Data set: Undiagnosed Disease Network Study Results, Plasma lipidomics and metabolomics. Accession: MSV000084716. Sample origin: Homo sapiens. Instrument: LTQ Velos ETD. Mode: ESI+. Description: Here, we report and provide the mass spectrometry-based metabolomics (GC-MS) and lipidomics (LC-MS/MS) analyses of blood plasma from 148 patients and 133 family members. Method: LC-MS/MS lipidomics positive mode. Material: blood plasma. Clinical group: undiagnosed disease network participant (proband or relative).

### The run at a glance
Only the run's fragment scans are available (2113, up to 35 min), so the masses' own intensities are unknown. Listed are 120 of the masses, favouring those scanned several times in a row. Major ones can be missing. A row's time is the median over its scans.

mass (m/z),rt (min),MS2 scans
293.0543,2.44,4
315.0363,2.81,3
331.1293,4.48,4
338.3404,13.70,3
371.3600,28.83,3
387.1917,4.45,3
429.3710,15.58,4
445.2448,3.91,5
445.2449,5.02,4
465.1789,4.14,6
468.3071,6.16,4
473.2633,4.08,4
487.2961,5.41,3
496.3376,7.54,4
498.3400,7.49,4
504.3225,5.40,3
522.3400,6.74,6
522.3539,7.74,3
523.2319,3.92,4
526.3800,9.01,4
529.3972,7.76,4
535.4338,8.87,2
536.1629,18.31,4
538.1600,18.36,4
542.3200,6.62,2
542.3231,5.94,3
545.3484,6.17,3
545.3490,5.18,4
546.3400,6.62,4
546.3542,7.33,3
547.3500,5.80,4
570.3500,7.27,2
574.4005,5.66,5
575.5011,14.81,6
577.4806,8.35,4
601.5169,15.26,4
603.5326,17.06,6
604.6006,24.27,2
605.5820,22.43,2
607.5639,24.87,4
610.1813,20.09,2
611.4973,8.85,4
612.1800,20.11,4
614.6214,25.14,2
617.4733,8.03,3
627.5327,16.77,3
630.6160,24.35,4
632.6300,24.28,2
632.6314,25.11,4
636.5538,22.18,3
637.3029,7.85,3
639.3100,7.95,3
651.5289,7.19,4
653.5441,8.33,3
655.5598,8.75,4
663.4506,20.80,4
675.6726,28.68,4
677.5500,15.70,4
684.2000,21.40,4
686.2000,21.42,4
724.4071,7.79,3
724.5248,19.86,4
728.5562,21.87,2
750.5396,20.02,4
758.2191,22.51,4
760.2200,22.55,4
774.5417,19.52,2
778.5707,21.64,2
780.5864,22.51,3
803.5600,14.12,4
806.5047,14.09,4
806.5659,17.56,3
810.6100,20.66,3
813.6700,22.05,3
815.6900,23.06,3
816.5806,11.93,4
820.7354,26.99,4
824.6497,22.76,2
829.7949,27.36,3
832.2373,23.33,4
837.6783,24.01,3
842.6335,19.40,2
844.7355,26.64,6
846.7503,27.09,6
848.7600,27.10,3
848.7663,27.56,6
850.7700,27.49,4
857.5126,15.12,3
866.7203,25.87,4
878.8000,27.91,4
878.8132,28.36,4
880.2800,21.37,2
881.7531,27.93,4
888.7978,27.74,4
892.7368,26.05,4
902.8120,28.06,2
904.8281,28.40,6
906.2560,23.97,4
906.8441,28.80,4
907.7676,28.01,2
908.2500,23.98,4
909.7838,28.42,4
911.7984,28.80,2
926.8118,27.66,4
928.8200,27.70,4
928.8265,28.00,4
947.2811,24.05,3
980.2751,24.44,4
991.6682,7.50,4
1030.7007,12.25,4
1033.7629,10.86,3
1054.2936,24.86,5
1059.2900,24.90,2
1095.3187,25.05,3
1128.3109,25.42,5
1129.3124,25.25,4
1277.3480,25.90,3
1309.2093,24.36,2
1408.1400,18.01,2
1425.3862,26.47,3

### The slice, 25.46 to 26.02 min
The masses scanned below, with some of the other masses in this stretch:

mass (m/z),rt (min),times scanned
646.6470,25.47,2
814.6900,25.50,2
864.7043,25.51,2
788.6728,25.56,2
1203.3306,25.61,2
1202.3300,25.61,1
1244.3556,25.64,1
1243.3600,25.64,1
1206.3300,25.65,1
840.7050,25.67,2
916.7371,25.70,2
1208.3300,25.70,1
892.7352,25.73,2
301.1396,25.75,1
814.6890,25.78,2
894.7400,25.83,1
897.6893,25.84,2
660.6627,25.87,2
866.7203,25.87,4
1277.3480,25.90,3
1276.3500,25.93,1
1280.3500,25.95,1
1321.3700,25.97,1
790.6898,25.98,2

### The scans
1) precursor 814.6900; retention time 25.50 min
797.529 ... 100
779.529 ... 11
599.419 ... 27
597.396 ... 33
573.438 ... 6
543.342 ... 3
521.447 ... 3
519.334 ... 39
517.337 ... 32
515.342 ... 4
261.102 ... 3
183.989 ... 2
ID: The ion is C51H92NO6+. This scan alone may not settle the call. Much of the strong signal is not assigned to this ion.

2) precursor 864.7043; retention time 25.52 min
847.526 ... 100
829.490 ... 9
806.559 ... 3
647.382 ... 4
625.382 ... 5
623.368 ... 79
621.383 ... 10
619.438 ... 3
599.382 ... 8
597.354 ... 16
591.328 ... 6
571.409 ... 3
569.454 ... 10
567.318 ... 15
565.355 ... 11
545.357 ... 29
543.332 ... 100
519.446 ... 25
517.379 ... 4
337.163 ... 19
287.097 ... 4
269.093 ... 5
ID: Tentative composition C55H94NO6+. Much of the strong signal is not assigned to this ion.

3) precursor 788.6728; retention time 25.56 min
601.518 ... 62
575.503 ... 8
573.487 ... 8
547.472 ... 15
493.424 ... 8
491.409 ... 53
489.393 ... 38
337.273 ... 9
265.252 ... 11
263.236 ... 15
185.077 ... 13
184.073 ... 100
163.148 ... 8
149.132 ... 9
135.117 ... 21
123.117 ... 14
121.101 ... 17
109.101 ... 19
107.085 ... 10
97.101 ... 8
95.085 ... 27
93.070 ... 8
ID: Lipid: TG 46:4 (C49H86O6, [M+NH4]+). Only the total of carbons and double bonds is known.
Peak assignments:
- 93.070 C7H9+
- 95.085 C7H11+
- 97.101 C7H13+
- 107.085 C8H11+
- 109.101 C8H13+
- 121.101 C9H13+
- 123.117 C9H15+
- 135.117 C10H15+
- 149.132 C11H17+
- 163.148 C12H19+
- 263.236 C18H31O+
- 265.252 C18H33O+
- 337.273 C21H37O3+
- 489.393 C31H53O4+
- 491.409 C31H55O4+
- 493.424 C31H57O4+
- 547.472 C35H63O4+
- 573.487 C37H65O4+
- 575.503 C37H67O4+
- 601.518 C39H69O4+

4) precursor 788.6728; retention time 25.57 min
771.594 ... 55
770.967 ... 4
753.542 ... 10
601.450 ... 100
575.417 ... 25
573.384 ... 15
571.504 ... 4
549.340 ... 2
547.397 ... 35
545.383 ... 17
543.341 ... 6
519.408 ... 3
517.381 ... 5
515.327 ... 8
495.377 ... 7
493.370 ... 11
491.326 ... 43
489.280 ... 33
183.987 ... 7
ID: Tentative composition C49H90NO6+. Much of the strong signal is not assigned to this ion.

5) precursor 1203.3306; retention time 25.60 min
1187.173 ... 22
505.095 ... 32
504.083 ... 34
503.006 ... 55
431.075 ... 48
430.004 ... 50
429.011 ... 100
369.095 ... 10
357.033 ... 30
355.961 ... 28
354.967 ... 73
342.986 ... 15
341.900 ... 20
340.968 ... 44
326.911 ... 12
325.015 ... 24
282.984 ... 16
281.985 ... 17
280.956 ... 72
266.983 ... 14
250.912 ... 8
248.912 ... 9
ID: Likely siloxane background ion. This scan alone may not settle the call.

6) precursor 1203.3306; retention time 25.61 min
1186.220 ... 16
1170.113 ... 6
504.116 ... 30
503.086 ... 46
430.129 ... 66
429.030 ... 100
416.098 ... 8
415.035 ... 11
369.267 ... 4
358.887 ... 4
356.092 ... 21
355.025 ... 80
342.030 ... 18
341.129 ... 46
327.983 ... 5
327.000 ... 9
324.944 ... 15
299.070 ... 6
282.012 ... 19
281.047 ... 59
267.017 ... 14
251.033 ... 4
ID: Likely siloxane background ion. This scan alone may not settle the call.

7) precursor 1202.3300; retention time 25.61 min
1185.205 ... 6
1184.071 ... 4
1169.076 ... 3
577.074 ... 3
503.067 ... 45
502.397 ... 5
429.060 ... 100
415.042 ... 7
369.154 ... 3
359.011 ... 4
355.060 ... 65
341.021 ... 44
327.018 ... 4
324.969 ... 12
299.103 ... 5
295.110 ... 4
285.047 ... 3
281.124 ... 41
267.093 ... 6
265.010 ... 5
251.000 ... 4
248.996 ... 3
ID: Likely siloxane background ion. This scan alone may not settle the call.

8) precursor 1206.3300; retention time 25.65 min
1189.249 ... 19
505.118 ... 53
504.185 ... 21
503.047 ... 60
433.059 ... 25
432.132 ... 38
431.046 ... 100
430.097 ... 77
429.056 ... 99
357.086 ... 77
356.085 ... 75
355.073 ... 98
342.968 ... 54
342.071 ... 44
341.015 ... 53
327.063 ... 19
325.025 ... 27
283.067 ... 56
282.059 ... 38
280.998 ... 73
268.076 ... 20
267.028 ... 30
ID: Likely siloxane background ion. This scan alone may not settle the call.

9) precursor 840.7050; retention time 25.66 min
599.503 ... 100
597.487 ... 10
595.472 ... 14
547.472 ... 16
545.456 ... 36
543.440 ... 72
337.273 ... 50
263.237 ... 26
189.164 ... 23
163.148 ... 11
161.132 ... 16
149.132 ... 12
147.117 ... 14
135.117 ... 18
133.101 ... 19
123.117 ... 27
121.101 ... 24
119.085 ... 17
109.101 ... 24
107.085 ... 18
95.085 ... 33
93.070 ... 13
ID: triacylglycerol; TG 50:6; C53H90O6; [M+NH4]+. Only the total of carbons and double bonds is known.
Peak assignments:
- 93.070 C7H9+
- 95.085 C7H11+
- 107.085 C8H11+
- 109.101 C8H13+
- 119.085 C9H11+
- 121.101 C9H13+
- 123.117 C9H15+
- 133.101 C10H13+
- 135.117 C10H15+
- 147.117 C11H15+
- 149.132 C11H17+
- 161.132 C12H17+
- 163.148 C12H19+
- 189.164 C14H21+
- 263.237 C18H31O+
- 337.273 C21H37O3+
- 543.440 C35H59O4+
- 545.456 C35H61O4+
- 547.472 C35H63O4+
- 595.472 C39H63O4+
- 597.487 C39H65O4+
- 599.503 C39H67O4+

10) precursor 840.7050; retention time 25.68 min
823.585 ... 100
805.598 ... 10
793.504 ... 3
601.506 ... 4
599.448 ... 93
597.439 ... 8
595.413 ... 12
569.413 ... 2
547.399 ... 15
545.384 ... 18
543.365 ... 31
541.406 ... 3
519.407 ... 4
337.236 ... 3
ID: Tentative composition C53H94NO6+. Much of the strong signal is not assigned to this ion.

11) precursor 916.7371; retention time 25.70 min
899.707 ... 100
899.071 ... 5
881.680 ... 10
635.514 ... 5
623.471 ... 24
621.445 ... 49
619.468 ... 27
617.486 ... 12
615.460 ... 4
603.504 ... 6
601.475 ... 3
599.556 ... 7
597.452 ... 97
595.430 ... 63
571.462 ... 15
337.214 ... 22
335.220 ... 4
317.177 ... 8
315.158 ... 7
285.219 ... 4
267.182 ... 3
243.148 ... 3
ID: Ion C59H98NO6+, likely [M+NH4]+ of C59H94O6; structure open. Class: Glycerolipids.
Peak assignments:
- 315.158 C19H23O4+
- 337.214 C23H29O2+
- 597.452 C38H61O5+
- 599.556 C44H71+
- 615.460 C38H63O6+
- 899.707 C59H95O6+ loss of NH3

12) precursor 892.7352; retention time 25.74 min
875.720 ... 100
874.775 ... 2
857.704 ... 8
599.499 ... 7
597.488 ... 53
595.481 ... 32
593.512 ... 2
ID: The ion is C57H98NO6+.

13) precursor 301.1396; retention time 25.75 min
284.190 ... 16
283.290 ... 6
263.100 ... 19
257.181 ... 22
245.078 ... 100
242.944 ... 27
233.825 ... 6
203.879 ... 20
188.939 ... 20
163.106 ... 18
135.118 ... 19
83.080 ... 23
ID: Tentative composition C16H22NaO4+. This scan alone may not settle the call.

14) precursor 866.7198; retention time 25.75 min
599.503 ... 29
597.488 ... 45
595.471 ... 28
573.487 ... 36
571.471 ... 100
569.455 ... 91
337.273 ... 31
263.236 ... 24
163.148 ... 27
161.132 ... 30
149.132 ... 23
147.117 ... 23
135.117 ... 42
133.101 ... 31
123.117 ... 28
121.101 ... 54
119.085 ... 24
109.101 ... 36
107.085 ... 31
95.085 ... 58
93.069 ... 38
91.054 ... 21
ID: Level 3: TG 52:7 | C55H92O6 | [M+NH4]+. Only the total of carbons and double bonds is known.
Peak assignments:
- 91.054 C7H7+
- 93.069 C7H9+
- 95.085 C7H11+
- 107.085 C8H11+
- 109.101 C8H13+
- 119.085 C9H11+
- 121.101 C9H13+
- 123.117 C9H15+
- 133.101 C10H13+
- 135.117 C10H15+
- 147.117 C11H15+
- 149.132 C11H17+
- 161.132 C12H17+
- 163.148 C12H19+
- 263.236 C18H31O+
- 337.273 C21H37O3+
- 569.455 C37H61O4+
- 571.471 C37H63O4+
- 573.487 C37H65O4+
- 595.471 C39H63O4+
- 597.488 C39H65O4+
- 599.503 C39H67O4+

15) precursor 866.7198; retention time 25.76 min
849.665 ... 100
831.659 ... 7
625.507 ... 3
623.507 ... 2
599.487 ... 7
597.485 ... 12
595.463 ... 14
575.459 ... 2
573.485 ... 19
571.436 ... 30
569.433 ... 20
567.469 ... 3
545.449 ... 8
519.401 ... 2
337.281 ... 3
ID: The ion is C55H96NO6+. Much of the strong signal is not assigned to this ion.

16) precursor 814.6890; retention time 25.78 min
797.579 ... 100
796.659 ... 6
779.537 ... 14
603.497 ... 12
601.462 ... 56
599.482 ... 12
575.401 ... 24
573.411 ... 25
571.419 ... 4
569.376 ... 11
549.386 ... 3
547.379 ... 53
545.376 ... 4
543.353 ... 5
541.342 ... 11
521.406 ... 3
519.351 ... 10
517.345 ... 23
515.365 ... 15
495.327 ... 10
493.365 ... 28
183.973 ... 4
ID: Tentative composition C51H92NO6+. Much of the strong signal is not assigned to this ion.

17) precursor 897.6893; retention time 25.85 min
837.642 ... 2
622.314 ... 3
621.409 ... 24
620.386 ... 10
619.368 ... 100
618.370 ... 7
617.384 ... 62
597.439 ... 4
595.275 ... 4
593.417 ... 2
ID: The ion is C57H94NaO6+. This scan alone may not settle the call.

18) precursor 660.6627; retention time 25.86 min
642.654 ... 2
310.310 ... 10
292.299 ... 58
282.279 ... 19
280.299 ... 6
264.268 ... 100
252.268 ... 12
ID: Level 3: Cer 44:1;O2 | C44H87NO3 | [M+H-H2O]+. Only the total of carbons and double bonds is known.
Peak assignments:
- 252.268 C17H34N+
- 264.268 C18H34N+
- 280.299 C19H38N+
- 282.279 C18H36NO+
- 292.299 C20H38N+
- 310.310 C20H40NO+

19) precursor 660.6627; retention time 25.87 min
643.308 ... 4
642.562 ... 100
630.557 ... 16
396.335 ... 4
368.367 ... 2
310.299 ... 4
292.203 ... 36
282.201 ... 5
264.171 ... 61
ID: The ion is C44H86NO2+. This scan alone may not settle the call. Much of the strong signal is not assigned to this ion.

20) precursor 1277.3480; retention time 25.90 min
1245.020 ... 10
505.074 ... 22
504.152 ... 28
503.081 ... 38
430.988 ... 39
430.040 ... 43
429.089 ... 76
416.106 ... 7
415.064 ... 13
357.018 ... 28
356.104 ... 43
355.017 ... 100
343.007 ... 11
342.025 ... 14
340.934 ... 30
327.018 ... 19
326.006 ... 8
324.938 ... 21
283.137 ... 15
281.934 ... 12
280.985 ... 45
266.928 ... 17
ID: Likely siloxane background ion. This scan alone may not settle the call.

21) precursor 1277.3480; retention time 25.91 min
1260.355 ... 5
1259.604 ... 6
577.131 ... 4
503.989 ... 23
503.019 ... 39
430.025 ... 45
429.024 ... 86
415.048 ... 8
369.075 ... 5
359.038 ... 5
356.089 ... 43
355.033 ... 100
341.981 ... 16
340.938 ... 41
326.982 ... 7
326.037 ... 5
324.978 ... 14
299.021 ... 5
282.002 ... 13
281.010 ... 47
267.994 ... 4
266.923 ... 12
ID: Likely siloxane background ion. This scan alone may not settle the call.

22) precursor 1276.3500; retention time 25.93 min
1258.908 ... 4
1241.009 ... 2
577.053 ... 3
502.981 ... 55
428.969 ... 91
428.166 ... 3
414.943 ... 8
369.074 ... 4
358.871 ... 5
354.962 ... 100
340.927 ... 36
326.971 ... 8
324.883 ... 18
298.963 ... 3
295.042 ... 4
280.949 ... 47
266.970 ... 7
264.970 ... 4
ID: Likely siloxane background ion. This scan alone may not settle the call.

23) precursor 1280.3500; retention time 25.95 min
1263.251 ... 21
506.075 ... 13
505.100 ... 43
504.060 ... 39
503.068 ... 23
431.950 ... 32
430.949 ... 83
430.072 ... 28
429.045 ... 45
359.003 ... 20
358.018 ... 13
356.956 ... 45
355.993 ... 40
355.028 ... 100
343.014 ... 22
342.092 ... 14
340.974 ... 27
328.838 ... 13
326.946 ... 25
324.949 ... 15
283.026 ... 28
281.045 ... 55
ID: Likely siloxane background ion. This scan alone may not settle the call.

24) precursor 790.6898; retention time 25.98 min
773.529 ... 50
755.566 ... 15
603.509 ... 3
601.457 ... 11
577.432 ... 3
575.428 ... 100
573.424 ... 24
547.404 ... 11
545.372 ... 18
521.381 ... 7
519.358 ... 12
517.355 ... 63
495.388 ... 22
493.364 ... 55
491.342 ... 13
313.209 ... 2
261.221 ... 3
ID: The ion is C49H92NO6+. This scan alone may not settle the call. Much of the strong signal is not assigned to this ion.

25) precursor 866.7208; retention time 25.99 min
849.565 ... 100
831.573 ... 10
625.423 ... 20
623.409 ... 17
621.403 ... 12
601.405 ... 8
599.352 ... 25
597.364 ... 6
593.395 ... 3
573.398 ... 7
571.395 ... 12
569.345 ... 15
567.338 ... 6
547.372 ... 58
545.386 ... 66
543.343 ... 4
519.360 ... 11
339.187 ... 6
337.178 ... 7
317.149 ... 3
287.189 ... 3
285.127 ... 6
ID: Tentative composition C55H96NO6+. Much of the strong signal is not assigned to this ion.

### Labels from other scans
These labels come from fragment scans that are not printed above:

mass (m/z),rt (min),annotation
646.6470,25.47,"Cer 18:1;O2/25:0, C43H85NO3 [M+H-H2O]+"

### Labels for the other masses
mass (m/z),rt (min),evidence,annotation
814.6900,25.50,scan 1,probably C51H92NO6+ (the spectrum may be mixed)
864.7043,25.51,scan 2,tentatively C55H94NO6+ (the spectrum may be mixed)
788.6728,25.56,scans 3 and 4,"TG 46:4, C49H86O6 [M+NH4]+"
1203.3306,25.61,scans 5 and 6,probably a siloxane background ion
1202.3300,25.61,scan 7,probably a siloxane background ion
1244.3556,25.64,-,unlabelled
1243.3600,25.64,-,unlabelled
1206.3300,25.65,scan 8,probably a siloxane background ion
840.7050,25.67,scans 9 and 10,"TG 50:6, C53H90O6 [M+NH4]+"
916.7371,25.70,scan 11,probably C59H94O6 [M+NH4]+
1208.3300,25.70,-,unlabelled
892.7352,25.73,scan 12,probably C57H98NO6+
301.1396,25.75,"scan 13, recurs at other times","tentatively C16H22NaO4+ (perhaps background, or a peak's tail)"
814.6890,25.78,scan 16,tentatively C51H92NO6+ (the spectrum may be mixed)
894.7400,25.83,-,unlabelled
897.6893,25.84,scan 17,probably C57H94NaO6+
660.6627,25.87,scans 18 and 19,"Cer 44:1;O2, C44H87NO3 [M+H-H2O]+"
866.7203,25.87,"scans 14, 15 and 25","TG 52:7, C55H92O6 [M+NH4]+"
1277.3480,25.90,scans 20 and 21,probably a siloxane background ion
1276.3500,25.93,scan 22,probably a siloxane background ion
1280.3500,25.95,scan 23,probably a siloxane background ion
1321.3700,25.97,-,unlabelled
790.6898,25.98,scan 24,probably C49H92NO6+ (the spectrum may be mixed)